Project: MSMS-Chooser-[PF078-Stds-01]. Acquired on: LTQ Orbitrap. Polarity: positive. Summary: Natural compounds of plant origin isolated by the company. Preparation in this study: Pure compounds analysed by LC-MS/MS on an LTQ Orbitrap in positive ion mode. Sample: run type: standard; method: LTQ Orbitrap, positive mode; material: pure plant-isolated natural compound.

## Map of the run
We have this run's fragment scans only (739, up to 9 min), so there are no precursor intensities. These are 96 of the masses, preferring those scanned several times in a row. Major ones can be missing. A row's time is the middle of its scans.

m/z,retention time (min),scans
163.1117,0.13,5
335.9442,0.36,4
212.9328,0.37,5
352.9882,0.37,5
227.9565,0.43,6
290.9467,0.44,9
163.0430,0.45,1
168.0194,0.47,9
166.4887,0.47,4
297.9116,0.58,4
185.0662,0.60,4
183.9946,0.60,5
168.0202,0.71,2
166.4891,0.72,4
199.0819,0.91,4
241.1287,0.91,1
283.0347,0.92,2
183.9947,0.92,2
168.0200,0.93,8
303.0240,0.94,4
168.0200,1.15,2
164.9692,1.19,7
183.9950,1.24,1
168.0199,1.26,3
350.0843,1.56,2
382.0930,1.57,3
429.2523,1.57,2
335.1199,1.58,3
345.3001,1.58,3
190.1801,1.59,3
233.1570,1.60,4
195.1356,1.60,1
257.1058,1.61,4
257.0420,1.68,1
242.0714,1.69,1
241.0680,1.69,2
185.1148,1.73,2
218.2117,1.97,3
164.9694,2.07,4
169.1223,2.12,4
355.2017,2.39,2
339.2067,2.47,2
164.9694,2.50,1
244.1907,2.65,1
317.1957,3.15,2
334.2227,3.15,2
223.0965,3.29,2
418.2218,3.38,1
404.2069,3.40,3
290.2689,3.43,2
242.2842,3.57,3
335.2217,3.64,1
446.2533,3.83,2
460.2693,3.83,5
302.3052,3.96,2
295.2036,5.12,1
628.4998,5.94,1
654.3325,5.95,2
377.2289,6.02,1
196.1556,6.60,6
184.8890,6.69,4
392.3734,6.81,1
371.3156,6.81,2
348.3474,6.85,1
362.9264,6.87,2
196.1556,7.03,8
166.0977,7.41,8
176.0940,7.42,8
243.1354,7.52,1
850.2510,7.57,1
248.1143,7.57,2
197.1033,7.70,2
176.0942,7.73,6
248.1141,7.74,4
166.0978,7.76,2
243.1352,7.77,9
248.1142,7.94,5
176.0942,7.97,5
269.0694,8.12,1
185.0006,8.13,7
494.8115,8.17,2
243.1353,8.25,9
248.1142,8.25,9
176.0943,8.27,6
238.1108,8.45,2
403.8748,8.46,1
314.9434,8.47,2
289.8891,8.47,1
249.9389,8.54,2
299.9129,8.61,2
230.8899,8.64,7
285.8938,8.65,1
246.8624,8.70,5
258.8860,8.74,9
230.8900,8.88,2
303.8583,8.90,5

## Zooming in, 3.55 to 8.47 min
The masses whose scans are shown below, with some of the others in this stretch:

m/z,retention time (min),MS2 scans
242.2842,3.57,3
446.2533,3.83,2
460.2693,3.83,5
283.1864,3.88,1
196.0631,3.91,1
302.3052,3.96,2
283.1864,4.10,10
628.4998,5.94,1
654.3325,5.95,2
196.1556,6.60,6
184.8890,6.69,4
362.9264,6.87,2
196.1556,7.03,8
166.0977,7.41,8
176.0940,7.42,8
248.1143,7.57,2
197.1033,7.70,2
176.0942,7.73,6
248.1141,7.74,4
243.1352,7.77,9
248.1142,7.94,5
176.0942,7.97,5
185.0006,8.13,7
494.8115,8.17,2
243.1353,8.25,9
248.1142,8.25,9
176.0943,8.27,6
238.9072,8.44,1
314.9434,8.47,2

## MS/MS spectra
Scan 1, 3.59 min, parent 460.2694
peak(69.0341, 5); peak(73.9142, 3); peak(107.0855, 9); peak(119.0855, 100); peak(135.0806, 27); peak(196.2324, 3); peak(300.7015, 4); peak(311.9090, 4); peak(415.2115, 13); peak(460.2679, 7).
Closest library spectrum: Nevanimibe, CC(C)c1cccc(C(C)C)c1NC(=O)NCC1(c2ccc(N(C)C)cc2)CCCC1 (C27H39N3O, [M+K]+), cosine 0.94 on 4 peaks; too weak to name it. Formula candidates: C26H38NO6+, score 0.39. Neutral losses: C2H7N to 415.2115. Small ions: 119.0855 C9H11+, 107.0855 C8H11+.

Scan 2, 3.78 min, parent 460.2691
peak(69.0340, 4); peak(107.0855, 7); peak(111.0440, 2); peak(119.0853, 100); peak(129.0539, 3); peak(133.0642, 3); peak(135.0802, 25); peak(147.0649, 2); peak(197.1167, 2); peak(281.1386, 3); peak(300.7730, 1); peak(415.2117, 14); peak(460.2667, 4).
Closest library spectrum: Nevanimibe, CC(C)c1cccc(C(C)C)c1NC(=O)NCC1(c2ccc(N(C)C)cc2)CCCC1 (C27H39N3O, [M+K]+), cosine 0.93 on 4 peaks; too weak to name it. Formula candidates: C26H38NO6+, score 0.52. If C26H38NO6+: fragment formulas: 415.2117 C24H31O6+, 135.0802 C9H11O+, 119.0853 C9H11+, 107.0855 C8H11+, 69.0340 C4H5O+. Neutral losses: C2H7N to 415.2117.

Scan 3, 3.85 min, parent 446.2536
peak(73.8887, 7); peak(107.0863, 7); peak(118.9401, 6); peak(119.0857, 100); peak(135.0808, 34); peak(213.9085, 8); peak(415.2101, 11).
Ion C25H36NO6+, likely [M+NH4]+ of C25H32O6; structure open.
Chance of each structure for C25H32O6 [M+NH4]+:
  Cc1ccc(C2OC(C(O)CO)C3OC(c4ccc(C)c(C)c4)OC(C)C3O2)cc1C 0.13
  Cc1ccc(C2OC3COC(c4ccc(C(C)C)cc4)OC3C(C(O)CO)O2)cc1C 0.09
  Cc1ccc(C2OCC3OC(c4ccc(C(C)C)cc4)OC(C(O)CO)C3O2)cc1C 0.05
  other 0.73
Peaks:
  107.0863 = C8H11+
  119.0857 = C9H11+
  135.0808 = C9H11O+
  415.2101 = C24H31O6+ (CH5N lost)

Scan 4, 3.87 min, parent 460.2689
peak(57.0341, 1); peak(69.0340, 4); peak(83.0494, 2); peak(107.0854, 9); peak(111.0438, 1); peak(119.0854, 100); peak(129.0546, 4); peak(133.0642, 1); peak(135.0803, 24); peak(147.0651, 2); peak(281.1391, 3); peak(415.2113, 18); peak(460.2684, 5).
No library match. Formula candidates: C26H38NO6+, score 0.59. If C26H38NO6+: assigned ions: 415.2113 C24H31O6+, 135.0803 C9H11O+, 119.0854 C9H11+, 107.0854 C8H11+, 69.0340 C4H5O+. Neutral losses: C2H7N to 415.2113.

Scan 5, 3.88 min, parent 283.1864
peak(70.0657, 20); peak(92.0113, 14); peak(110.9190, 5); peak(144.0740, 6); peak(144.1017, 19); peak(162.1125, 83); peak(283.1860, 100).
[M+H]+ of C11H26N2O6, probably Bis-tris propane, OCC(CO)(CO)NCCCNC(CO)(CO)CO. Class: Organonitrogen compounds.
Chance of each structure for C11H26N2O6 [M+H]+:
  Bis-tris propane, OCC(CO)(CO)NCCCNC(CO)(CO)CO 0.72
  other 0.28
Peaks:
  70.0657 = C4H8N+
  144.1017 = C7H14NO2+
  162.1125 = C7H16NO3+ (*CCCNC(CO)(CO)CO)
  283.1860 = C11H27N2O6+ precursor

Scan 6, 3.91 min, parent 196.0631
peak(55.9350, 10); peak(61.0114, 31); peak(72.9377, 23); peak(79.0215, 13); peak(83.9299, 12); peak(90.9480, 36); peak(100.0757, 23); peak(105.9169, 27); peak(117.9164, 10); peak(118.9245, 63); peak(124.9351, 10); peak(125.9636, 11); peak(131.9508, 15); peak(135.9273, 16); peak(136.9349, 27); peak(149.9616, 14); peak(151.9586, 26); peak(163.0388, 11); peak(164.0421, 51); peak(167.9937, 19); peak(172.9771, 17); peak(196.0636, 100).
Tentative composition C6H14NO4S+. The call may need more than this one scan. Much of the strong signal is not assigned to this ion.

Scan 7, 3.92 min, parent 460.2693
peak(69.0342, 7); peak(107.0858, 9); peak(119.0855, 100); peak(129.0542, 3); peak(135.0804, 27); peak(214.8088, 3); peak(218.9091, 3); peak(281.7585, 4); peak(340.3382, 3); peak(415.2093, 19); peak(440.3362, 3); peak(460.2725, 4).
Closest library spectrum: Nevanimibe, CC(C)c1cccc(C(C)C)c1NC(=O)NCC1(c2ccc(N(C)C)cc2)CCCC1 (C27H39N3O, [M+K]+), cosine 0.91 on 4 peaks; too weak to name it. Formula candidates: C26H38NO6+, score 0.48. Neutral losses: C2H7N to 415.2093. Small ions: 119.0855 C9H11+, 107.0858 C8H11+, 69.0342 C4H5O+.

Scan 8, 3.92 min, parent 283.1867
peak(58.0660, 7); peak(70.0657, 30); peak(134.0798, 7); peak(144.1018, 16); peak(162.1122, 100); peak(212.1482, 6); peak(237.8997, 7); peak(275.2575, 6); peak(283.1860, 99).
[M+H]+ of C11H26N2O6, probably Bis-tris propane, OCC(CO)(CO)NCCCNC(CO)(CO)CO. Class: Organonitrogen compounds.
Chance of each structure for C11H26N2O6 [M+H]+:
  Bis-tris propane, OCC(CO)(CO)NCCCNC(CO)(CO)CO 0.72
  other 0.28
Peaks:
  58.0660 = C3H8N+
  70.0657 = C4H8N+
  144.1018 = C7H14NO2+
  162.1122 = C7H16NO3+ (*CCCNC(CO)(CO)CO)
  283.1860 = C11H27N2O6+ precursor

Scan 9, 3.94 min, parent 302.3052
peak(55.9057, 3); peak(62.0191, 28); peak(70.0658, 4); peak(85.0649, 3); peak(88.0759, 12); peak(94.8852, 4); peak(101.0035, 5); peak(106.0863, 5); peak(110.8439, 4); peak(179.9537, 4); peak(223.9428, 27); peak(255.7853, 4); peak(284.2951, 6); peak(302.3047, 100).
Tentative composition C18H40NO2+. This scan alone may not settle the call.

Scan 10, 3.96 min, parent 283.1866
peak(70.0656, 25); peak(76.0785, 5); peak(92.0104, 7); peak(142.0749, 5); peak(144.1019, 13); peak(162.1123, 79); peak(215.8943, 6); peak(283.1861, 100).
[M+H]+ of C11H26N2O6, probably Bis-tris propane, OCC(CO)(CO)NCCCNC(CO)(CO)CO. Class: Organonitrogen compounds.
Chance of each structure for C11H26N2O6 [M+H]+:
  Bis-tris propane, OCC(CO)(CO)NCCCNC(CO)(CO)CO 0.72
  other 0.28
Peaks:
  70.0656 = C4H8N+
  144.1019 = C7H14NO2+
  162.1123 = C7H16NO3+ (*CCCNC(CO)(CO)CO)
  283.1861 = C11H27N2O6+ precursor

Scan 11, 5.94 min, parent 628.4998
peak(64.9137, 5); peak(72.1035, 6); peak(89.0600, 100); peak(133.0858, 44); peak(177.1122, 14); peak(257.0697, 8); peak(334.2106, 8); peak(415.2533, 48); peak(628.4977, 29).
[M+NH4]+ of C32H66O10; a weak lead is CCCCCCCCCCCCCCOCCOCCOCCOCCOCCOCCOCCOCCOCCO or something close to it. Class: Organooxygen compounds.
Peaks:
  89.0600 = C4H9O2+
  133.0858 = C6H13O3+
  177.1122 = C8H17O4+
  415.2533 = C18H39O10+
  628.4977 = C32H70NO10+ precursor

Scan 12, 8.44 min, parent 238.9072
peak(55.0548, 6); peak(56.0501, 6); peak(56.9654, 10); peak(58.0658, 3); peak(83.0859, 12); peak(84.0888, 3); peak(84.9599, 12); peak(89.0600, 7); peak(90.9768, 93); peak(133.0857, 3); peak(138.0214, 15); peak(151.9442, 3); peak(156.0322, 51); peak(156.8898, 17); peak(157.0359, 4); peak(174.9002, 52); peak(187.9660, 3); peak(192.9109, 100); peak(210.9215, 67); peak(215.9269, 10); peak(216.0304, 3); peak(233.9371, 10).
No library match. No confident formula.

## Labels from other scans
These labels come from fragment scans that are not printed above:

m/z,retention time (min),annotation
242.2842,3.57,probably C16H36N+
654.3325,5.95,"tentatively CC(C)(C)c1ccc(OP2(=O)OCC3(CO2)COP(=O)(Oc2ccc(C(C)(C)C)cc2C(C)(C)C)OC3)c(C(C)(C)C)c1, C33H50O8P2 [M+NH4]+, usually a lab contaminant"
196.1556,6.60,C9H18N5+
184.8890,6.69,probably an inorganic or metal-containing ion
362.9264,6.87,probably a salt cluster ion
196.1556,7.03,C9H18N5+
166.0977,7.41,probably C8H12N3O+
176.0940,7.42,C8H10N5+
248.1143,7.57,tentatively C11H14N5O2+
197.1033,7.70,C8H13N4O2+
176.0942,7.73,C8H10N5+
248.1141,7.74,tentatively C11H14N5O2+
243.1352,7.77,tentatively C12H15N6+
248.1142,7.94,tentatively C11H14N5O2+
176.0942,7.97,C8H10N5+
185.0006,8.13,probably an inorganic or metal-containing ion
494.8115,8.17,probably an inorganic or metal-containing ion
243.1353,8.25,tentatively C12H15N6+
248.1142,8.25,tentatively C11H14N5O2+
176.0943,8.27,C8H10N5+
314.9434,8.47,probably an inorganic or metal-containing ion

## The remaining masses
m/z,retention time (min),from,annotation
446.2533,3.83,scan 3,probably C25H32O6 [M+NH4]+
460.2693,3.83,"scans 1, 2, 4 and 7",unlabelled
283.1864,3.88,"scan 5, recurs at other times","likely Bis-tris propane, C11H26N2O6 [M+H]+, usually a lab contaminant (perhaps background, or a peak's tail)"
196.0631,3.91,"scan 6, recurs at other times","tentatively C6H14NO4S+ (the spectrum may be mixed) (perhaps background, or a peak's tail)"
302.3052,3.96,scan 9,tentatively C18H40NO2+
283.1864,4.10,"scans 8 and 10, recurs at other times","likely Bis-tris propane, C11H26N2O6 [M+H]+, usually a lab contaminant (perhaps background, or a peak's tail)"
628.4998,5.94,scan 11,"tentatively CCCCCCCCCCCCCCOCCOCCOCCOCCOCCOCCOCCOCCOCCO or an isomer, C32H66O10 [M+NH4]+, usually a lab contaminant"
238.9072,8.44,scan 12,unlabelled